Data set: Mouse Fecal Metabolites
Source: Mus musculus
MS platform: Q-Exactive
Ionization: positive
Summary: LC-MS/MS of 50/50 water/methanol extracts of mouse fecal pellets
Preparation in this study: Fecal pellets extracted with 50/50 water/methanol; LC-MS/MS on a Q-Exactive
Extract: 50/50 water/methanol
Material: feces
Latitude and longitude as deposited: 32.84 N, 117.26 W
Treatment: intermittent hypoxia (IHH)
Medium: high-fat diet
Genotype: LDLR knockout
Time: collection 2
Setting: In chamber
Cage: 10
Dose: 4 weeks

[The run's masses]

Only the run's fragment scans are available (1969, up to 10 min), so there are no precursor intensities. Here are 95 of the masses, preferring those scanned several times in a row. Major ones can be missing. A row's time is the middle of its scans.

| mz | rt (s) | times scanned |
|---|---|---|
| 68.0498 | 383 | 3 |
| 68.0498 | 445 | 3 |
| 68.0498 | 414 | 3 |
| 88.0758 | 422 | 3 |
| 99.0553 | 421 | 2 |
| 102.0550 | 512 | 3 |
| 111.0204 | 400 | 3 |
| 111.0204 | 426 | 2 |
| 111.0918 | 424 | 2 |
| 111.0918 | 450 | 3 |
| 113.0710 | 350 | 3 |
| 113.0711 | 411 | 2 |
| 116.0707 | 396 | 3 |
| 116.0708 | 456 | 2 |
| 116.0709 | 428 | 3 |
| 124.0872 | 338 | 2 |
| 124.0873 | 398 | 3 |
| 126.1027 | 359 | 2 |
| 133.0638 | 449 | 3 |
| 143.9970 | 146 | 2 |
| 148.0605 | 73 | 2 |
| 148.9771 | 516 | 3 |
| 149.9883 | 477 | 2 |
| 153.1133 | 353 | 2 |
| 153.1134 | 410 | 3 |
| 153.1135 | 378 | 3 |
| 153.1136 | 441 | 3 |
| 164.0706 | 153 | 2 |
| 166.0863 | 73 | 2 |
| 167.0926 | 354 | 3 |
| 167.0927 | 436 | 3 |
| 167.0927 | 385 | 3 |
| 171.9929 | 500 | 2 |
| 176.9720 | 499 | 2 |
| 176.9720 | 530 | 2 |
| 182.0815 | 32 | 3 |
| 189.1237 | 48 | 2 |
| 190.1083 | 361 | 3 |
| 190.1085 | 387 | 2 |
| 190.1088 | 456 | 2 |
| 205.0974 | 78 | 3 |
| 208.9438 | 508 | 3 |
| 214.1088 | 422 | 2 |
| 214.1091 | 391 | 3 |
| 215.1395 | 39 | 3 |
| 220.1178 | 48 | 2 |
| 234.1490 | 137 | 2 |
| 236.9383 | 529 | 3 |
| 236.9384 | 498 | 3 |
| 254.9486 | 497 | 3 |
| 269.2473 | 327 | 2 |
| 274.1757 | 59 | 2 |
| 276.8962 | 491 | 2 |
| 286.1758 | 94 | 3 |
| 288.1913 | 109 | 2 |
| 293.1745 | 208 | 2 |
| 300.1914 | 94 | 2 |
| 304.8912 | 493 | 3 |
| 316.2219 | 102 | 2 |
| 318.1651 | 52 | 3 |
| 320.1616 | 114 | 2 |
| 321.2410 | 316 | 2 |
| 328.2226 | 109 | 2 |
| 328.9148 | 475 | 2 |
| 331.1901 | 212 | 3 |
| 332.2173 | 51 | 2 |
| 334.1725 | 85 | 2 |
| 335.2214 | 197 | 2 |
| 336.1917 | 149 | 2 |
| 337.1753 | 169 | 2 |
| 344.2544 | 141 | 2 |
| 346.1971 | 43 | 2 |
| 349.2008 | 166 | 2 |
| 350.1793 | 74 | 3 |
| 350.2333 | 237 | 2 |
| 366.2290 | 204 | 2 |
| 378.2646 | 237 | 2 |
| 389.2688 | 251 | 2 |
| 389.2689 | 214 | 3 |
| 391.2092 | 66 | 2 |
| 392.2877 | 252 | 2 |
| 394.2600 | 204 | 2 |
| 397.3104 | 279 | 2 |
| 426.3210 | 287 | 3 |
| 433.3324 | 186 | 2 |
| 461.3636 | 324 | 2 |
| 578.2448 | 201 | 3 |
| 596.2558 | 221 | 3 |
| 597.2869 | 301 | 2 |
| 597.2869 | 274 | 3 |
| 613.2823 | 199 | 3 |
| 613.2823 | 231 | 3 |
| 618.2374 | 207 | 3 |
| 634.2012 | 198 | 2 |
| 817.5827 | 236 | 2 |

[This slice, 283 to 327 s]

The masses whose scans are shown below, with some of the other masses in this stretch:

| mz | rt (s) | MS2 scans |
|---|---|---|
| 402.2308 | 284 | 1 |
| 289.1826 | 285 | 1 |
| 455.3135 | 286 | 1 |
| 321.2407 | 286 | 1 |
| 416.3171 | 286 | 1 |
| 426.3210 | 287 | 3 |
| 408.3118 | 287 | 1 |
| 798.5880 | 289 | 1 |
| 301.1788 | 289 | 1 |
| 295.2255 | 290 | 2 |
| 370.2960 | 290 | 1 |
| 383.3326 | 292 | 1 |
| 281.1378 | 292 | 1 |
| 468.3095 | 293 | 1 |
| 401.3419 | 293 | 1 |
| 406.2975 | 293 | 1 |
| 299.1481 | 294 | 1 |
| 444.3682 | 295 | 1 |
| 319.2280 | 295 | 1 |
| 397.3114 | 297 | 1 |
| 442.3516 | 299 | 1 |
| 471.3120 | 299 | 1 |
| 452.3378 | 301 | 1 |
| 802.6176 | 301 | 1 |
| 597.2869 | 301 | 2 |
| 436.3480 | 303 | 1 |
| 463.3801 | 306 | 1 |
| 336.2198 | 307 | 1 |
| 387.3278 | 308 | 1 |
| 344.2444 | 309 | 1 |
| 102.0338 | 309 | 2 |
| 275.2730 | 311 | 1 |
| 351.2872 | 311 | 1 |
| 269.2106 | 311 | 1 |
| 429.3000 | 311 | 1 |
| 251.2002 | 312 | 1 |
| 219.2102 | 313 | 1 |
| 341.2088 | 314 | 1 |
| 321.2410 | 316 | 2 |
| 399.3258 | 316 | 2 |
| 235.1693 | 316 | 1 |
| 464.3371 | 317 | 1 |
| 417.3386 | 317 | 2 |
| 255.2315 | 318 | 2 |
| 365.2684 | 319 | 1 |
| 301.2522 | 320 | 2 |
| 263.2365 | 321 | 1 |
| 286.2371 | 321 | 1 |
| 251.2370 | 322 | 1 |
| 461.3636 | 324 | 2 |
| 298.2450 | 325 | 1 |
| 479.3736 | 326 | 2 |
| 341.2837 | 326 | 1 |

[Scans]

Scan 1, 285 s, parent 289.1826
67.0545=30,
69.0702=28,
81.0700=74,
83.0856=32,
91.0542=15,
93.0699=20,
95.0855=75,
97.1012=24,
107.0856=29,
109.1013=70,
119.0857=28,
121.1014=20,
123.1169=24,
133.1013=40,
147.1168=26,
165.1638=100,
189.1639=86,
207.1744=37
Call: Candidate ion formulas, none certain: C15H29O3S+ 0.61. Under C15H29O3S+: assigned product ions: 207.1744 C14H23O+, 189.1639 C14H21+, 165.1638 C12H21+, 147.1168 C11H15+, 133.1013 C10H13+, 123.1169 C9H15+, 121.1014 C9H13+, 119.0857 C9H11+, 109.1013 C8H13+, 107.0856 C8H11+, 97.1012 C7H13+, 95.0855 C7H11+, 93.0699 C7H9+, 91.0542 C7H7+, 83.0856 C6H11+, 81.0700 C6H9+, 69.0702 C5H9+, 67.0545 C5H7+.

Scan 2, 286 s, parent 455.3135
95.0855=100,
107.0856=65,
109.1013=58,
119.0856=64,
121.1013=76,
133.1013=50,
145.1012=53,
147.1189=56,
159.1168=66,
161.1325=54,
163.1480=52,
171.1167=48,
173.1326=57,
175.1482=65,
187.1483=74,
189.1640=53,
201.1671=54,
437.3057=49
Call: The ion is C29H43O4+.
Peaks: m/z 95.0855 C7H11+; m/z 107.0856 C8H11+; m/z 109.1013 C8H13+; m/z 119.0856 C9H11+; m/z 121.1013 C9H13+; m/z 133.1013 C10H13+; m/z 145.1012 C11H13+; m/z 159.1168 C12H15+; m/z 161.1325 C12H17+; m/z 163.1480 C12H19+; m/z 171.1167 C13H15+; m/z 173.1326 C13H17+; m/z 175.1482 C13H19+; m/z 187.1483 C14H19+; m/z 189.1640 C14H21+; m/z 437.3057 C29H41O3+

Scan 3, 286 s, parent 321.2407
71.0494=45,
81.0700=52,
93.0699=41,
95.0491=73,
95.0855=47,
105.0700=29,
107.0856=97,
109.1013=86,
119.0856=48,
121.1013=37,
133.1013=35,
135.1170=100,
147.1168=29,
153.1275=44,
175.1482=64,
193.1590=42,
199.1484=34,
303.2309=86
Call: Likely formula C20H32O3 ([M+H]+, ion C20H33O3+).
Peaks: m/z 71.0494 C4H7O+; m/z 81.0700 C6H9+; m/z 93.0699 C7H9+; m/z 95.0491 C6H7O+; m/z 95.0855 C7H11+; m/z 105.0700 C8H9+; m/z 107.0856 C8H11+; m/z 109.1013 C8H13+; m/z 119.0856 C9H11+; m/z 121.1013 C9H13+; m/z 133.1013 C10H13+; m/z 135.1170 C10H15+; m/z 147.1168 C11H15+; m/z 153.1275 C10H17O+; m/z 175.1482 C13H19+; m/z 193.1590 C13H21O+; m/z 303.2309 C20H31O2+

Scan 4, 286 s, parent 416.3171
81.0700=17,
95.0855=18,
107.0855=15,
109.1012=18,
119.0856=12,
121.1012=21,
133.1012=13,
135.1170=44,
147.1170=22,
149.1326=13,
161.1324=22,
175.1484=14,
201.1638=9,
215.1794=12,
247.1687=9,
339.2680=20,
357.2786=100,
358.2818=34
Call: The ion is C26H42NO3+. Class: Steroids and steroid derivatives.
Peaks: m/z 81.0700 C6H9+; m/z 95.0855 C7H11+; m/z 107.0855 C8H11+; m/z 109.1012 C8H13+; m/z 119.0856 C9H11+; m/z 121.1012 C9H13+; m/z 133.1012 C10H13+; m/z 135.1170 C10H15+; m/z 147.1170 C11H15+; m/z 149.1326 C11H17+; m/z 161.1324 C12H17+; m/z 175.1484 C13H19+; m/z 201.1638 C15H21+; m/z 215.1794 C16H23+; m/z 247.1687 C16H23O2+; m/z 339.2680 C24H35O+; m/z 357.2786 C24H37O2+

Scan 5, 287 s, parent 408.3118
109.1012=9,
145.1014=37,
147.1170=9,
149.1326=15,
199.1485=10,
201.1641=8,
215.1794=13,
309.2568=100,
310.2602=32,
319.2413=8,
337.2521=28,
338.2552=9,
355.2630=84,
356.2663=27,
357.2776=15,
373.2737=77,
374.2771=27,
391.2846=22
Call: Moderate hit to 12-Ketolithocholic acid, CC(CCC(=O)O)C1CCC2C3CCC4CC(O)CCC4(C)C3CC(=O)C12C; C24H38O4 as [M+NH4]+. The formula is firmer than the structure. Belongs to Lipids and lipid-like molecules > Steroids and steroid derivatives.
Peaks: m/z 109.1012 C8H13+; m/z 145.1014 C11H13+; m/z 147.1170 C11H15+; m/z 149.1326 C11H17+; m/z 199.1485 C15H19+; m/z 201.1641 C15H21+; m/z 215.1794 C16H23+; m/z 309.2568 C23H33+; m/z 337.2521 C24H33O+; m/z 355.2630 C24H35O2+; m/z 373.2737 C24H37O3+; m/z 391.2846 C24H39O4+

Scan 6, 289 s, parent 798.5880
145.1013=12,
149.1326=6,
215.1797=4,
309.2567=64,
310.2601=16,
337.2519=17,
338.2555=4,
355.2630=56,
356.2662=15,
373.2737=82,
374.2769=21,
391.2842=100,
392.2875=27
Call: Elutes with scan 5, and the two masses fit one molecule, C24H38O4, as [M+NH4]+ there and [2M+NH4]+ here. That would make the ion C48H80NO8+.
Peaks: m/z 145.1013 C11H13+; m/z 149.1326 C11H17+; m/z 215.1797 C16H23+; m/z 309.2567 C23H33+; m/z 337.2519 C24H33O+; m/z 355.2630 C24H35O2+; m/z 373.2737 C24H37O3+; m/z 391.2842 C24H39O4+

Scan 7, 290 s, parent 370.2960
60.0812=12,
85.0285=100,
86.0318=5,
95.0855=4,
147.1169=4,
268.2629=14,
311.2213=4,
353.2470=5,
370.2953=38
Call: CAR 14:1, C21H39NO4, [M+H]+; acylcarnitine by its class-specific fragments.
Peaks: m/z 60.0812 C3H10N+; m/z 85.0285 C4H5O2+; m/z 95.0855 C7H11+; m/z 147.1169 C11H15+; m/z 268.2629 C17H34NO+; m/z 311.2213 C18H31O4+; m/z 370.2953 C21H40NO4+ (precursor)

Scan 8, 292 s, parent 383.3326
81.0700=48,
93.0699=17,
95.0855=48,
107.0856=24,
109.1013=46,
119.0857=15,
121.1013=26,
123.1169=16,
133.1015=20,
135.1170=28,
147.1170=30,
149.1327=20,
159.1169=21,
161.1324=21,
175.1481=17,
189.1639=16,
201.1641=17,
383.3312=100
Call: The ion is C27H43O+. Class: Steroids and steroid derivatives.
Peaks: m/z 81.0700 C6H9+; m/z 93.0699 C7H9+; m/z 95.0855 C7H11+; m/z 107.0856 C8H11+; m/z 109.1013 C8H13+; m/z 119.0857 C9H11+; m/z 121.1013 C9H13+; m/z 123.1169 C9H15+; m/z 133.1015 C10H13+; m/z 135.1170 C10H15+; m/z 147.1170 C11H15+; m/z 149.1327 C11H17+; m/z 159.1169 C12H15+; m/z 161.1324 C12H17+; m/z 175.1481 C13H19+; m/z 189.1639 C14H21+; m/z 201.1641 C15H21+; m/z 383.3312 C27H43O+ (precursor)

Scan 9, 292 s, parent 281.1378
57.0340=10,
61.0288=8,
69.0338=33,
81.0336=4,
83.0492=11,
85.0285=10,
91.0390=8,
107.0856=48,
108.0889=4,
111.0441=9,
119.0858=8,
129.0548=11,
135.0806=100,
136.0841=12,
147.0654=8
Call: The ion is C15H21O5+.
Ranked candidates for C15H22O6 [M+H-H2O]+: Cc1ccc(C2OC(CO)C(O)C(C(O)CO)O2)cc1C 0.27; Cc1ccc(C2OCC(O)C(C(O)C(O)CO)O2)cc1C 0.09; Cc1ccc(C2OCC(O)C(C(O)C(O)CO)O2)c(C)c1 0.07; something else 0.57
Peaks: m/z 57.0340 C3H5O+; m/z 61.0288 C2H5O2+; m/z 69.0338 C4H5O+; m/z 81.0336 C5H5O+; m/z 83.0492 C5H7O+; m/z 85.0285 C4H5O2+; m/z 91.0390 C3H7O3+; m/z 107.0856 C8H11+; m/z 111.0441 C6H7O2+; m/z 119.0858 C9H11+; m/z 129.0548 C6H9O3+; m/z 135.0806 C9H11O+; m/z 147.0654 C6H11O4+

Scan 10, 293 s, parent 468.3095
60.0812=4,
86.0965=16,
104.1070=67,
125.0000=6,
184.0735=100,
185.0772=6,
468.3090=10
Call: Fragments are those of a lysophosphatidylcholine. Mass fits LPC 14:0, C22H46NO7P, as [M+H]+.
Peaks: m/z 60.0812 C3H10N+; m/z 86.0965 C5H12N+; m/z 104.1070 C5H14NO+; m/z 125.0000 C2H6O4P+; m/z 184.0735 C5H15NO4P+; m/z 468.3090 C22H47NO7P+ (precursor)

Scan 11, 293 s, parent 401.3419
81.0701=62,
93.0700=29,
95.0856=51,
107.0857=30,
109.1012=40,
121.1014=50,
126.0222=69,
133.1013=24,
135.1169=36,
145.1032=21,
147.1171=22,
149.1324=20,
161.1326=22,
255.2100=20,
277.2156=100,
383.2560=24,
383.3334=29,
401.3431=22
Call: The ion is C27H45O2+.
Peaks: m/z 81.0701 C6H9+; m/z 93.0700 C7H9+; m/z 95.0856 C7H11+; m/z 107.0857 C8H11+; m/z 109.1012 C8H13+; m/z 121.1014 C9H13+; m/z 133.1013 C10H13+; m/z 135.1169 C10H15+; m/z 147.1171 C11H15+; m/z 149.1324 C11H17+; m/z 161.1326 C12H17+; m/z 255.2100 C19H27+; m/z 277.2156 C18H29O2+; m/z 383.3334 C27H43O+; m/z 401.3431 C27H45O2+ (precursor)

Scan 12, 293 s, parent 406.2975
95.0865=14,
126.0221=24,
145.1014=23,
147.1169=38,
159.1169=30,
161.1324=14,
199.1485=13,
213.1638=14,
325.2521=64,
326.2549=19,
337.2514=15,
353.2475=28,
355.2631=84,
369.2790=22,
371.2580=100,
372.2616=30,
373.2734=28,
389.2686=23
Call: Likely formula C24H36O4 ([M+NH4]+, ion C24H40NO4+). Class: Steroids and steroid derivatives.
Ranked candidates for C24H36O4 [M+NH4]+: 3,12-Diketocholanic acid, CC(CCC(=O)O)C1CCC2C3CCC4CC(=O)CCC4(C)C3CC(=O)C12C 0.45; 3,7-Diketocholanic acid, CC(CCC(=O)O)C1CCC2C3C(=O)CC4CC(=O)CCC4(C)C3CCC12C 0.07; something else 0.48
Peaks: m/z 95.0865 C7H11+; m/z 145.1014 C11H13+; m/z 147.1169 C11H15+; m/z 159.1169 C12H15+; m/z 161.1324 C12H17+; m/z 199.1485 C15H19+; m/z 213.1638 C16H21+; m/z 325.2521 C23H33O+; m/z 353.2475 C24H33O2+; m/z 371.2580 C24H35O3+; m/z 389.2686 C24H37O4+

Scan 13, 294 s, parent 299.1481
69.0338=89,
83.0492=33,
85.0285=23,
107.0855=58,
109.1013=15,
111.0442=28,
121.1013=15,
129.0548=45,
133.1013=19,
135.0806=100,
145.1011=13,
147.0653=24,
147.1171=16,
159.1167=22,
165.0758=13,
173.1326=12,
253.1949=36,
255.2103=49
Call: Likely formula C15H22O6 ([M+H]+, ion C15H23O6+).
Ranked candidates for C15H22O6 [M+H]+: Cc1ccc(C2OC(CO)C(O)C(C(O)CO)O2)cc1C 0.11; something else 0.89
Peaks: m/z 69.0338 C4H5O+; m/z 83.0492 C5H7O+; m/z 85.0285 C4H5O2+; m/z 107.0855 C8H11+; m/z 109.1013 C8H13+; m/z 111.0442 C6H7O2+; m/z 121.1013 C9H13+; m/z 129.0548 C6H9O3+; m/z 133.1013 C10H13+; m/z 135.0806 C9H11O+; m/z 145.1011 C11H13+; m/z 147.0653 C6H11O4+; m/z 147.1171 C11H15+; m/z 159.1167 C12H15+; m/z 165.0758 C6H13O5+; m/z 173.1326 C13H17+

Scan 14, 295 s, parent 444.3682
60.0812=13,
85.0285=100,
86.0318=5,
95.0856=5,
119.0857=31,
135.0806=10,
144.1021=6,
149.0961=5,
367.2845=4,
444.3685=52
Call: Fragments are those of a acylcarnitine. Mass fits CAR 18:0;O, C25H49NO5, as [M+H]+.
Peaks: m/z 60.0812 C3H10N+; m/z 85.0285 C4H5O2+; m/z 95.0856 C7H11+; m/z 119.0857 C9H11+; m/z 135.0806 C9H11O+; m/z 144.1021 C7H14NO2+; m/z 149.0961 C10H13O+; m/z 367.2845 C22H39O4+; m/z 444.3685 C25H50NO5+ (precursor)

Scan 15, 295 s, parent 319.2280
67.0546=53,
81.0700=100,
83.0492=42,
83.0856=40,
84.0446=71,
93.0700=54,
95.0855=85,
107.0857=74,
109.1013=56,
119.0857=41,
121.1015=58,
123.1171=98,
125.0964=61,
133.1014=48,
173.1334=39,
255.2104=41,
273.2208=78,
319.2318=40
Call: The ion is C20H31O3+.
Ranked candidates for C20H30O3 [M+H]+: Isosteviol, CC12CCC3C(CCC4C(C)(C(=O)O)CCCC34C)(CC1=O)C2 0.27; Steviol, C=C1CC23CCC4C(C)(C(=O)O)CCCC4(C)C2CCC1(O)C3 0.08; C=C1CCC2C(C)(C(=O)O)CCCC2(C)C1CCC(C=O)=CC 0.06; C=C1CCC2C(C)(C(=O)O)CCCC2(C)C1CCC(C)=CC=O 0.04; CC1(C=CO)CCC2C(=CCC3C(C)(C(=O)O)CCCC23C)C1 0.04; something else 0.51
Peaks: m/z 67.0546 C5H7+; m/z 81.0700 C6H9+; m/z 83.0492 C5H7O+; m/z 83.0856 C6H11+; m/z 93.0700 C7H9+; m/z 95.0855 C7H11+; m/z 107.0857 C8H11+; m/z 109.1013 C8H13+; m/z 119.0857 C9H11+; m/z 121.1015 C9H13+; m/z 123.1171 C9H15+; m/z 125.0964 C8H13O+; m/z 133.1014 C10H13+; m/z 173.1334 C13H17+; m/z 255.2104 C19H27+; m/z 273.2208 C19H29O+

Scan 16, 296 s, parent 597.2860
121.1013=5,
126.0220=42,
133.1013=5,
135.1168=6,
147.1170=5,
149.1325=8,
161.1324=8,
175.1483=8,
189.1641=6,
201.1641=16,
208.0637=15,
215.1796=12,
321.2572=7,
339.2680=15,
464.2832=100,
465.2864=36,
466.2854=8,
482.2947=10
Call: [M+NH4]+ of C26H45NO9S2: Taurochenodeoxycholic acid 3-sulfate, CC(CCC(=O)NCCS(=O)(=O)O)C1CCC2C3C(O)CC4CC(OS(=O)(=O)O)CCC4(C)C3CCC12C, or an isomer much like it. Class: Steroids and steroid derivatives.
Ranked candidates for C26H45NO9S2 [M+NH4]+: Taurochenodeoxycholic acid 3-sulfate, CC(CCC(=O)NCCS(=O)(=O)O)C1CCC2C3C(O)CC4CC(OS(=O)(=O)O)CCC4(C)C3CCC12C 0.38; Taurochenodeoxycholic acid 7-sulfate, CC(CCC(=O)NCCS(=O)(=O)O)C1CCC2C3C(OS(=O)(=O)O)CC4CC(O)CCC4(C)C3CCC12C 0.12; taurodeoxycholic acid 3-sulfate, CC(CCC(=O)NCCS(=O)(=O)O)C1CCC2C3CCC4CC(OS(=O)(=O)O)CCC4(C)C3CC(O)C12C 0.09; something else 0.41
Peaks: m/z 121.1013 C9H13+; m/z 126.0220 C2H8NO3S+; m/z 133.1013 C10H13+; m/z 135.1168 C10H15+; m/z 147.1170 C11H15+; m/z 149.1325 C11H17+; m/z 161.1324 C12H17+; m/z 175.1483 C13H19+; m/z 189.1641 C14H21+; m/z 201.1641 C15H21+; m/z 208.0637 C7H14NO4S+; m/z 215.1796 C16H23+; m/z 339.2680 C24H35O+; m/z 464.2832 C22H42NO9+; m/z 482.2947 C23H48NO5S2+

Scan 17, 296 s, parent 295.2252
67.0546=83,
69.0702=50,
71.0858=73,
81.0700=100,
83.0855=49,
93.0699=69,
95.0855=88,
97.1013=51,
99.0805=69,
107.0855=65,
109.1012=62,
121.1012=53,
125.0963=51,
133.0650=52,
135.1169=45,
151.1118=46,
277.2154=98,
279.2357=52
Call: The ion is C18H31O3+.
Peaks: m/z 67.0546 C5H7+; m/z 69.0702 C5H9+; m/z 71.0858 C5H11+; m/z 81.0700 C6H9+; m/z 83.0855 C6H11+; m/z 93.0699 C7H9+; m/z 95.0855 C7H11+; m/z 97.1013 C7H13+; m/z 99.0805 C6H11O+; m/z 107.0855 C8H11+; m/z 109.1012 C8H13+; m/z 121.1012 C9H13+; m/z 125.0963 C8H13O+; m/z 133.0650 C9H9O+; m/z 135.1169 C10H15+; m/z 151.1118 C10H15O+; m/z 277.2154 C18H29O2+

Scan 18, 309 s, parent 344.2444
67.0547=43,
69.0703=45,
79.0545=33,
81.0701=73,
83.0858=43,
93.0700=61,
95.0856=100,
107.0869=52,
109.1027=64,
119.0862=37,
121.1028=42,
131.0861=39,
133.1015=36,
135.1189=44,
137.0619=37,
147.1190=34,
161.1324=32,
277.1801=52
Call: The ion is C18H34NO5+. A better scan would help confirm this.
Peaks: m/z 67.0547 C5H7+; m/z 69.0703 C5H9+; m/z 79.0545 C6H7+; m/z 81.0701 C6H9+; m/z 83.0858 C6H11+; m/z 93.0700 C7H9+; m/z 95.0856 C7H11+; m/z 119.0862 C9H11+; m/z 131.0861 C10H11+; m/z 133.1015 C10H13+; m/z 161.1324 C12H17+; m/z 277.1801 C17H25O3+

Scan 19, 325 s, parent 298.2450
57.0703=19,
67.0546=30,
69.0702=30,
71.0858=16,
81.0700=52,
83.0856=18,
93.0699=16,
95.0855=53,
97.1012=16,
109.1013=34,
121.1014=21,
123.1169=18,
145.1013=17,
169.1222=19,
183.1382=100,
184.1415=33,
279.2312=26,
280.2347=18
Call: Best ion formula, uncertain: C18H33O3+. What was isolated is the M+1 isotope of that ion.

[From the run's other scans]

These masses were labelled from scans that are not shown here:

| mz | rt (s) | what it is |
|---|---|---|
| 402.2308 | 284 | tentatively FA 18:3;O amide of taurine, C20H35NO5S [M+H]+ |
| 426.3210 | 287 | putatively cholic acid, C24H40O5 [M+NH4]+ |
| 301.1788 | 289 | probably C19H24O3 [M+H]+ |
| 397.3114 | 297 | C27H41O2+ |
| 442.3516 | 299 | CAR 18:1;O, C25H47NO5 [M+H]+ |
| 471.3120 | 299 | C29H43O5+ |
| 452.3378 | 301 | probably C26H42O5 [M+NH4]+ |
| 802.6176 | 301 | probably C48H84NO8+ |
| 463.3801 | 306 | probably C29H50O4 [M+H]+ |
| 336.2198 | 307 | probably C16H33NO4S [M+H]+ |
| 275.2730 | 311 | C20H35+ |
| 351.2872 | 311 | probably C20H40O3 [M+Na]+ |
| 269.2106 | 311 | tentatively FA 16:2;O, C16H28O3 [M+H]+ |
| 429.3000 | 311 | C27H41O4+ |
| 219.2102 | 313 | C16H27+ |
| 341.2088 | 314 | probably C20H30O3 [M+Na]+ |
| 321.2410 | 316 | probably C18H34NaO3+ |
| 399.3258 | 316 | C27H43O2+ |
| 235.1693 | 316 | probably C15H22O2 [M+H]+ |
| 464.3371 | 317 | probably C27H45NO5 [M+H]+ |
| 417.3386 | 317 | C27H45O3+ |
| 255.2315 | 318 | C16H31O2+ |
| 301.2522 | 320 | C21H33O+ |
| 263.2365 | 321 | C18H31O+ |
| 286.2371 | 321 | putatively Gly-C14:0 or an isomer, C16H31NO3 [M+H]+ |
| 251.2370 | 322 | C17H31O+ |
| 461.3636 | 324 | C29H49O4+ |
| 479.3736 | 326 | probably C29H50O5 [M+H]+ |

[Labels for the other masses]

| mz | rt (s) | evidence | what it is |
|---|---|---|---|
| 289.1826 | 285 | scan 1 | unknown |
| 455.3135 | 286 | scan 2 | C29H43O4+ |
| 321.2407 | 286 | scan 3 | probably C20H32O3 [M+H]+ |
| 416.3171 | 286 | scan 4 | C26H42NO3+ |
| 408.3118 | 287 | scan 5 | tentatively 12-Ketolithocholic acid or an isomer, C24H38O4 [M+NH4]+ |
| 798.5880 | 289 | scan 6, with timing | probably [2M+NH4]+ of the molecule that gives 408.3118 (tentatively 12-Ketolithocholic acid or an isomer) |
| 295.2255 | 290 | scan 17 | C18H31O3+ |
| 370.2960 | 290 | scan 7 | CAR 14:1, C21H39NO4 [M+H]+ |
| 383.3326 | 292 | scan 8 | C27H43O+ |
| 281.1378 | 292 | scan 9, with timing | probably [M+H-H2O]+ of the molecule that gives 299.1481 (C15H22O6) |
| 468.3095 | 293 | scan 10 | LPC 14:0, C22H46NO7P [M+H]+ |
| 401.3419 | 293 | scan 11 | C27H45O2+ |
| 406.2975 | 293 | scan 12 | probably C24H36O4 [M+NH4]+ |
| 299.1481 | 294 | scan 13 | probably C15H22O6 [M+H]+ |
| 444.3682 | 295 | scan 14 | CAR 18:0;O, C25H49NO5 [M+H]+ |
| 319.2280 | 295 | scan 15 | C20H31O3+ |
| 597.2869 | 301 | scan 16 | Taurochenodeoxycholic acid 3-sulfate or an isomer, C26H45NO9S2 [M+NH4]+ |
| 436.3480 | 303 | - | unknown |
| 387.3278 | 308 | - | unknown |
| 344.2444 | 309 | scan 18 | probably C18H34NO5+ |
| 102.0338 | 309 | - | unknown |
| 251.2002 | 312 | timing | probably [M+H-H2O]+ of the molecule that gives 269.2106 (tentatively FA 16:2;O) |
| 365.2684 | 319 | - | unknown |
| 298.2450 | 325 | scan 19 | perhaps an isotope peak of C18H33O3+ |
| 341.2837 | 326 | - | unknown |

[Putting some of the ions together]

- At 287 s, 2 masses probably come from one molecule, tentatively 12-Ketolithocholic acid or an isomer (C24H38O4): 408.3118 [M+NH4]+ and 798.5880 [2M+NH4]+.
- At 294 s, 2 masses probably come from one molecule, C15H22O6: 299.1481 [M+H]+ and 281.1378 [M+H-H2O]+.
- At 311 s, 2 masses probably come from one molecule, tentatively FA 16:2;O (C16H28O3): 269.2106 [M+H]+ and 251.2002 [M+H-H2O]+.